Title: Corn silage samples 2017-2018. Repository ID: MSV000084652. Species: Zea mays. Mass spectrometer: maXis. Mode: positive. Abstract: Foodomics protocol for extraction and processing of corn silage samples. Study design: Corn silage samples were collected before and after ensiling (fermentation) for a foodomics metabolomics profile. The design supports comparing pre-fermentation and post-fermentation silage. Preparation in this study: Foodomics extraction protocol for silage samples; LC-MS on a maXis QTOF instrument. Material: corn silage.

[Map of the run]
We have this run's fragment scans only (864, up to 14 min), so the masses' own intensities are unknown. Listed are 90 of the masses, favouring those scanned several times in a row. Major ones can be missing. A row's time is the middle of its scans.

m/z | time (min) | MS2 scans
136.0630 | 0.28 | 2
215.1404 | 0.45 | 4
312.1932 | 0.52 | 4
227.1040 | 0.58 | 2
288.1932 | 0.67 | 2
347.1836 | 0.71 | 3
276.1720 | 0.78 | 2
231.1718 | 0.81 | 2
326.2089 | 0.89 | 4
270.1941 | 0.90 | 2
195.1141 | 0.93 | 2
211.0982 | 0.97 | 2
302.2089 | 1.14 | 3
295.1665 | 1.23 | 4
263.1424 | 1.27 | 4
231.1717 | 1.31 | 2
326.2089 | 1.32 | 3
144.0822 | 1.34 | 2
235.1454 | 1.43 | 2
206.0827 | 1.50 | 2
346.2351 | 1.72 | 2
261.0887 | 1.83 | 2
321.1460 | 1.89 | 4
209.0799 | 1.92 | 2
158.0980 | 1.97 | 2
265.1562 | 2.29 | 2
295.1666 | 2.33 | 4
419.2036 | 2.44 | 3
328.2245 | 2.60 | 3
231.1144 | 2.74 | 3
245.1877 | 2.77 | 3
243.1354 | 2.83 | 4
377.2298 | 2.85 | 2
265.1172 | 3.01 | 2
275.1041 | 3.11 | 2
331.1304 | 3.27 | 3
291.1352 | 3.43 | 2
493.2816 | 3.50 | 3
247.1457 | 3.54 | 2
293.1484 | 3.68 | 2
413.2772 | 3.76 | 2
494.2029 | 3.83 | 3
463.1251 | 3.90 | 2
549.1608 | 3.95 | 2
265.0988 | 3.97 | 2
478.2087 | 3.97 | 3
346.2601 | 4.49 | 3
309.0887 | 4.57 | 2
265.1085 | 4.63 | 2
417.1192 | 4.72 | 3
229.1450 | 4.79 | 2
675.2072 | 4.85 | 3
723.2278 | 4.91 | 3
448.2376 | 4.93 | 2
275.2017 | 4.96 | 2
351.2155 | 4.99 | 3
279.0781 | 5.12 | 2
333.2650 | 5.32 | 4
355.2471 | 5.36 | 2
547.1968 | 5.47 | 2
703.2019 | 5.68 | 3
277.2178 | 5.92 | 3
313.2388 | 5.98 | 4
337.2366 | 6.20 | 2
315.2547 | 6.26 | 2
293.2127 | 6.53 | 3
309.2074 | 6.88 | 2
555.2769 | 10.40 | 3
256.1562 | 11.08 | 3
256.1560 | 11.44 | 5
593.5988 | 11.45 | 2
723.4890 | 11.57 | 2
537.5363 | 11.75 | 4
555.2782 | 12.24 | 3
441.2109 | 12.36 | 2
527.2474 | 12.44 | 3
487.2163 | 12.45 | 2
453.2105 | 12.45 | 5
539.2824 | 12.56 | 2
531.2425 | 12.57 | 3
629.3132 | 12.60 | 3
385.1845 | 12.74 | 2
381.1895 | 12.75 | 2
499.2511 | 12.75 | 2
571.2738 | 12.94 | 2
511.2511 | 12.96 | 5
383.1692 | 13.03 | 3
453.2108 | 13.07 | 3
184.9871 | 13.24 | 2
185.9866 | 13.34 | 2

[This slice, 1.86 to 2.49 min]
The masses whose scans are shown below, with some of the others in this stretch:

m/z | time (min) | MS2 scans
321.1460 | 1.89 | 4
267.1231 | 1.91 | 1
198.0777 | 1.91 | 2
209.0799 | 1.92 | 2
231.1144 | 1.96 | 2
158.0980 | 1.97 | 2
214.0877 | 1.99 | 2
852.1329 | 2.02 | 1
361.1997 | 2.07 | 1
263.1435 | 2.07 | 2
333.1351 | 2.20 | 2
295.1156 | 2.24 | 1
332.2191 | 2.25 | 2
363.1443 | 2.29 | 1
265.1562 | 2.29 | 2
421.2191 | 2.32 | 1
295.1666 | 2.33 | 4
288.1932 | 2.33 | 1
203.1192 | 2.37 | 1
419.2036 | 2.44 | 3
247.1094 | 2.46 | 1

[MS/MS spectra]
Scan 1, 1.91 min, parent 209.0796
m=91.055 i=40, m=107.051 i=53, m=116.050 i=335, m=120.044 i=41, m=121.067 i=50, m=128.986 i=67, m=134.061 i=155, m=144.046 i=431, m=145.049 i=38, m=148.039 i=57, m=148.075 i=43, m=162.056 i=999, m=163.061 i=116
Small ions: 116.050 C8H6N+.

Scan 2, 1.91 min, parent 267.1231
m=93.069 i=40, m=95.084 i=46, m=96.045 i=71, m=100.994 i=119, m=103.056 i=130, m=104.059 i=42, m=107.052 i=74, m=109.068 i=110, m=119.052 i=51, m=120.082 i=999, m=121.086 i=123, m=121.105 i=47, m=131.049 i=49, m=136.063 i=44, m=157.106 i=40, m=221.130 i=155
Small ions: 120.082 C8H10N+, 103.056 C8H7+. Often a marker: 120.082 (phenylalanine immonium); isomers are possible.

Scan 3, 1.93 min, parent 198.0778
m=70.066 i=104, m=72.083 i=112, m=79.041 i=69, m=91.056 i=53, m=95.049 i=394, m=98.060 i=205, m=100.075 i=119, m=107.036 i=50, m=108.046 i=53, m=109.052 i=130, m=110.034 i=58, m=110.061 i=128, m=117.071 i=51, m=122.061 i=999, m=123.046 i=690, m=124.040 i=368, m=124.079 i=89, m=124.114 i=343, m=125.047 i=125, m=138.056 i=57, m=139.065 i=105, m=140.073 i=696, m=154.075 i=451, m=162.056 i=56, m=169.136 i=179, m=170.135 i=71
Likely formula C9H11NO4 ([M+H]+, ion C9H12NO4+). Confidence 0.98.
Peaks: 70.066: C4H8N+ | 91.056: C7H7+ | 95.049: C6H7O+ | 98.060: C5H8NO+ | 107.036: C3H7O4+ | 108.046: C6H6NO+ | 109.052: C6H7NO+• | 110.061: C6H8NO+ | 122.061: C7H8NO+ | 123.046: C7H7O2+ | 124.040: C6H6NO2+ | 125.047: C6H7NO2+• | 138.056: C7H8NO2+ | 140.073: C7H10NO2+ | 162.056: C9H8NO2+

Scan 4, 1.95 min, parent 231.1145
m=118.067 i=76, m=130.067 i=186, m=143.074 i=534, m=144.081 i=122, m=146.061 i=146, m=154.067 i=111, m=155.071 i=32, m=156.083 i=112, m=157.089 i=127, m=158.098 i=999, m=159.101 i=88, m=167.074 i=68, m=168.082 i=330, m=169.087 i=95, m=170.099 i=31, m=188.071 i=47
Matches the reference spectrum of Tetrahydroharman-3-carboxylic acid. Formula C13H14N2O2, ion [M+H]+, structure CC1NC(C(=O)O)Cc2c1[nH]c1ccccc21.
Peaks: 118.067: C8H8N+ | 130.067: C9H8N+ indolylmethyl (quinolinium) | 143.074: C10H9N+• | 146.061: C9H8NO+ | 154.067: C11H8N+ | 156.083: C11H10N+ | 157.089: C11H11N+• | 158.098: C11H12N+ | 168.082: C12H10N+ | 170.099: C12H12N+ | 188.071: C11H10NO2+

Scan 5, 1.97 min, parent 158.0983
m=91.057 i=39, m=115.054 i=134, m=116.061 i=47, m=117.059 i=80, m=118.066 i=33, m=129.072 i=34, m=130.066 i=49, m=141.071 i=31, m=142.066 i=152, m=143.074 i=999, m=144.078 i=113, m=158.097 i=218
Ion formula C11H12N+; adduct and structure open. Possibly formed in the source. Confidence 1.00.
Peaks: 130.066: C9H8N+ | 142.066: C10H8N+ | 143.074: C10H9N+• | 158.097: C11H12N+ precursor

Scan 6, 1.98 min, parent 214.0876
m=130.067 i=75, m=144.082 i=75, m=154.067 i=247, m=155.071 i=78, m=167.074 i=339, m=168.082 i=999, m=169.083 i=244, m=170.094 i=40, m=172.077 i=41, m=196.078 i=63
Elutes with scan 4, and the two masses fit one molecule, C13H14N2O2, as [M+H]+ there and [M+H-NH3]+ here. That would make the ion C13H12NO2+.
Peaks: 130.067: C9H8N+ | 144.082: C10H10N+ | 154.067: C11H8N+ | 167.074: C12H9N+• | 168.082: C12H10N+ | 172.077: C11H10NO+ | 196.078: C13H10NO+

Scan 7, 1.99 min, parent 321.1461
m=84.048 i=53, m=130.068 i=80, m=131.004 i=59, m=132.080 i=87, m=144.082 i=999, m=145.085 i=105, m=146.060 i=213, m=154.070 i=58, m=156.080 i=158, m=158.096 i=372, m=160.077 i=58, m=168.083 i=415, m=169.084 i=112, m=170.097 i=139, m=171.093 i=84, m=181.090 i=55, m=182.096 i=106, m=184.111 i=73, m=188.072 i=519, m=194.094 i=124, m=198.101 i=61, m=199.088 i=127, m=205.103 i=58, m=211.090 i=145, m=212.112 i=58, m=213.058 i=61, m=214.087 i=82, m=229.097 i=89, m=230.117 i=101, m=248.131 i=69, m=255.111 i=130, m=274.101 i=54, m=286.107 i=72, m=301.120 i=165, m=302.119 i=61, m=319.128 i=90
Likely formula C16H20N2O5 ([M+H]+, ion C16H21N2O5+). Confidence 0.85.
Peaks: 144.082: C10H10N+ | 160.077: C10H10NO+ | 168.083: C12H10N+ | 171.093: C11H11N2+ | 182.096: C10H14O3+• | 188.072: C11H10NO2+ | 199.088: C12H11N2O+ | 248.131: C14H18NO3+ | 255.111: C12H17NO5+•
Ranked candidates for C16H20N2O5 [M+H]+: 19% O=C(O)C1Cc2c([nH]c3ccccc23)C(CC(O)C(O)CO)N1 (in silico) | 81% not listed

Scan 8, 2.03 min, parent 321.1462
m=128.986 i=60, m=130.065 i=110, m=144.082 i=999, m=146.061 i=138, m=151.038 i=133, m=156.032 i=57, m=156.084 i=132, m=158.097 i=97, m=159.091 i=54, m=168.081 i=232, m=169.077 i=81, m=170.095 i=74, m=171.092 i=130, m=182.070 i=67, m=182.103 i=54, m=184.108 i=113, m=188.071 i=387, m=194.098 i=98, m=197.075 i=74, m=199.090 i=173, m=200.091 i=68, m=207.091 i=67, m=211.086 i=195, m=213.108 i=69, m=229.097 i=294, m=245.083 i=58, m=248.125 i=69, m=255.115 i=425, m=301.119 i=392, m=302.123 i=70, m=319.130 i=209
Tentative composition C16H21N2O5+. Confidence 0.55.
Peaks: 144.082: C10H10N+ | 146.061: C9H8NO+ | 158.097: C11H12N+ | 168.081: C12H10N+ | 169.077: C11H9N2+ | 171.092: C11H11N2+ | 182.103: C6H16NO5+ | 188.071: C11H10NO2+ | 194.098: C14H12N+ | 211.086: C10H13NO4+• | 229.097: C10H15NO5+• | 245.083: C14H13O4+ | 255.115: C15H15N2O2+

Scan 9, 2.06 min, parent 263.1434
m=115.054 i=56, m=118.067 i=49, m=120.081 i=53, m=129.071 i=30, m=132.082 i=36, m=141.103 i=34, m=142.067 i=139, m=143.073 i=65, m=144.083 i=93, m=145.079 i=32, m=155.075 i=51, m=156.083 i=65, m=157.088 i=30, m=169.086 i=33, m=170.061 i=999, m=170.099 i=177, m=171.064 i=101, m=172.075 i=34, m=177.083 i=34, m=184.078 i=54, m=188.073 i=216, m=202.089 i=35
Unassigned.

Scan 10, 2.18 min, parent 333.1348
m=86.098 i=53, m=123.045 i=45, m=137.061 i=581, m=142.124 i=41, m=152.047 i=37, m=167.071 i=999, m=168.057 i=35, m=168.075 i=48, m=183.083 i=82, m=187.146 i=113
Ion formula C18H21O6+; adduct and structure open. Confidence 0.99.
Peaks: 123.045: C7H7O2+ | 137.061: C8H9O2+ | 167.071: C9H11O3+ | 183.083: C13H11O+

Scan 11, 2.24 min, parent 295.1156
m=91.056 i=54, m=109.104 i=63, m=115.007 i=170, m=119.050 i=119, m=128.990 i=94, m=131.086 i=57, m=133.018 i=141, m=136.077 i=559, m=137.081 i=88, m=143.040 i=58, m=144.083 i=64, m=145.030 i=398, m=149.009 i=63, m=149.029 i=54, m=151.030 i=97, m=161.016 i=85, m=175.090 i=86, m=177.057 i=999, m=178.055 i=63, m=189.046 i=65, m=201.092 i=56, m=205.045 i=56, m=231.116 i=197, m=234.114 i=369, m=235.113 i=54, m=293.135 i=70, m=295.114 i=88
Small ions: 131.086 C10H11+, 91.056 C7H7+.

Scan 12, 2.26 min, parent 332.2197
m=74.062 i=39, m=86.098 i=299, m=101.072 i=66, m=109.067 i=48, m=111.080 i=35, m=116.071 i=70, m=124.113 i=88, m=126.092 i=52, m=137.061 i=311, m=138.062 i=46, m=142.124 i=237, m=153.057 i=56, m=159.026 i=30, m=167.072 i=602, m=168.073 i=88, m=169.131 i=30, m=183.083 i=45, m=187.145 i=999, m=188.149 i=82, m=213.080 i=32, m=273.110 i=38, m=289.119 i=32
Ranked ion formulas (unconfirmed): C15H30N3O5+ 0.30. Small ions: 153.057 C8H9O3+, 142.124 C8H16NO+, 124.113 C8H14N+, 116.071 C5H10NO2+, 101.072 C4H9N2O+, 86.098 C5H12N+. Often a marker: 86.098 (leucine or isoleucine immonium); isomers are possible.

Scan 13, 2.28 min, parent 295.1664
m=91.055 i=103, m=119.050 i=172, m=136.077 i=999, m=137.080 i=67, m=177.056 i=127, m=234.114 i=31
[M+H]+ of C15H22N2O4: H-Tyr-Leu-OH, CC(C)CC(NC(=O)C(N)Cc1ccc(O)cc1)C(=O)O, or an isomer much like it. Confidence 0.93. Likely class: Carboxylic acids and derivatives.
Peaks: 91.055: C7H7+ | 119.050: C8H7O+ | 136.077: C8H10NO+ | 177.056: C10H9O3+
Ranked candidates for C15H22N2O4 [M+H]+: 39% H-Tyr-Leu-OH, CC(C)CC(NC(=O)C(N)Cc1ccc(O)cc1)C(=O)O | 9% H-Tyr-Ile-OH, CCC(C)C(NC(=O)C(N)Cc1ccc(O)cc1)C(=O)O | 52% not listed

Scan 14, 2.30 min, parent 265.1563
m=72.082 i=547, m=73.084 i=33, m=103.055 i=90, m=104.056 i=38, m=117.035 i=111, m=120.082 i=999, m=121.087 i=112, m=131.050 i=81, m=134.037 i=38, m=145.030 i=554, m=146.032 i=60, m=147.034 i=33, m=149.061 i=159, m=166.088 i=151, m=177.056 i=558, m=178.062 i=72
Likely Feruloylputrescine, COc1cc(C=CC(=O)NCCCCN)ccc1O (C14H20N2O3, [M+H]+). Confidence 0.86. Likely class: Cinnamic acids and derivatives.
Peaks: 72.082: C4H10N+ | 103.055: C8H7+ | 117.035: C8H5O+ | 120.082: C8H10N+ | 131.050: C9H7O+ | 145.030: C9H5O2+ | 149.061: C9H9O2+ | 166.088: C9H12NO2+ | 177.056: C10H9O3+ feruloyl acylium
Ranked candidates for C14H20N2O3 [M+H]+: 86% Feruloylputrescine, COc1cc(C=CC(=O)NCCCCN)ccc1O | 14% not listed

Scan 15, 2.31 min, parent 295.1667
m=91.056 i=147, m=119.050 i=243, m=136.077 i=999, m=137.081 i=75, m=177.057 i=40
[M+H]+ of C15H22N2O4: H-Tyr-Leu-OH, CC(C)CC(NC(=O)C(N)Cc1ccc(O)cc1)C(=O)O, or an isomer much like it. Confidence 0.95.
Peaks: 91.056: C7H7+ | 119.050: C8H7O+ | 136.077: C8H10NO+ | 177.057: C10H9O3+
Ranked candidates for C15H22N2O4 [M+H]+: 41% H-Tyr-Leu-OH, CC(C)CC(NC(=O)C(N)Cc1ccc(O)cc1)C(=O)O | 9% H-Tyr-Ile-OH, CCC(C)C(NC(=O)C(N)Cc1ccc(O)cc1)C(=O)O | 50% not listed

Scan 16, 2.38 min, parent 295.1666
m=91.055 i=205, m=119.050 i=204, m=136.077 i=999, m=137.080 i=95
Level 2: H-Tyr-Leu-OH | C15H22N2O4 | [M+H]+ | C(CC(C)C)(NC(=O)C(N)Cc1ccc(O)cc1)C(=O)O Alternative with the same formula: H-Tyr-Ile-OH (CCC(C)C(NC(=O)C(N)Cc1ccc(O)cc1)C(=O)O). Belongs to Organic acids and derivatives > Carboxylic acids and derivatives.
Peaks: 91.055: C7H7+ | 119.050: C8H7O+ | 136.077: C8H10NO+

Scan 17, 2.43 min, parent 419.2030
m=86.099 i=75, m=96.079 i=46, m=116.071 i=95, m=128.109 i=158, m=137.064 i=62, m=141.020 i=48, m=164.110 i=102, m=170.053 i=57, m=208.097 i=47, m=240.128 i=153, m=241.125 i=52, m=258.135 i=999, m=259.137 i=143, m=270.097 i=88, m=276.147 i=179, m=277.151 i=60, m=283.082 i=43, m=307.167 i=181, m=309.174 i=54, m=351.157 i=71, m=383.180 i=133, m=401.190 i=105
Ranked ion formulas (unconfirmed): C22H28FN2O5+ 0.83. The first would be C22H27FN2O5 as [M+H]+. If C22H28FN2O5+: assigned product ions: 401.190 C22H26FN2O4+, 383.180 C22H24FN2O3+, 270.097 C16H13FNO2+, 258.135 C12H20NO5+, 164.110 C7H15FNO2+, 128.109 C7H14NO+, 116.071 C5H10NO2+.

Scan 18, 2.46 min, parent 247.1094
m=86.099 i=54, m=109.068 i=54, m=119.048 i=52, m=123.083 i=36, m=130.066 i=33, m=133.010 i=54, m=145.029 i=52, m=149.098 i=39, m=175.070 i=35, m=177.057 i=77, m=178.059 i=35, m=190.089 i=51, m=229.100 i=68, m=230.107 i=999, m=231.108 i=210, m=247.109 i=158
Likely formula C13H14N2O3 ([M+H]+, ion C13H15N2O3+). Confidence 0.78.
Peaks: 177.057: C10H9O3+ | 190.089: C11H12NO2+ | 229.100: C13H13N2O2+ | 230.107: C13H14N2O2+• | 247.109: C13H15N2O3+ precursor
Ranked candidates for C13H14N2O3 [M+H]+: 4% CC(=O)c1c(C)n([O-])c2cc(C)c(C)cc2[n+]1=O | 4% COc1ccc(-c2nc(C)c(C(C)=O)n2O)cc1 | 3% Cc1c(C)[n+](=O)c(-c2ccc(O)cc2)c(C)n1[O-] (in silico) | 89% not listed

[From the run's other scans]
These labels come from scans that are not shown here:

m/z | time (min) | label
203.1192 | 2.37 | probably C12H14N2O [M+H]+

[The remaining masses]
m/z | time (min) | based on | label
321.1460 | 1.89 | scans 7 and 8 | probably C16H20N2O5 [M+H]+
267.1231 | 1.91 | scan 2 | unassigned
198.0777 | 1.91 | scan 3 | probably C9H11NO4 [M+H]+
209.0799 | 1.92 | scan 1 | unassigned
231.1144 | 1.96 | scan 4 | putatively Tetrahydroharman-3-carboxylic acid, C13H14N2O2 [M+H]+
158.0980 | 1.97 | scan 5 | C11H12N+
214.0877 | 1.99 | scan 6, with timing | probably [M+H-NH3]+ of the molecule that gives 231.1144 (putatively Tetrahydroharman-3-carboxylic acid)
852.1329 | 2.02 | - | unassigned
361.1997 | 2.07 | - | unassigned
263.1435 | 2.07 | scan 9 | unassigned
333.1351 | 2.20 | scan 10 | C18H21O6+
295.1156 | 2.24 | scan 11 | unassigned
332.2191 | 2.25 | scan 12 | unassigned
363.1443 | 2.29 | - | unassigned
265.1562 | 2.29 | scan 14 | likely Feruloylputrescine, C14H20N2O3 [M+H]+
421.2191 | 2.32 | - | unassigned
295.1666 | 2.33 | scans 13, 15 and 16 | H-Tyr-Leu-OH or an isomer, C15H22N2O4 [M+H]+
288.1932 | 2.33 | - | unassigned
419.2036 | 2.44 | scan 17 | unassigned
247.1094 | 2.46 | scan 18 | probably C13H14N2O3 [M+H]+

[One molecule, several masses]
- At 1.96 min, 2 masses probably come from one molecule, putatively Tetrahydroharman-3-carboxylic acid (C13H14N2O2): 231.1144 [M+H]+ and 214.0877 [M+H-NH3]+.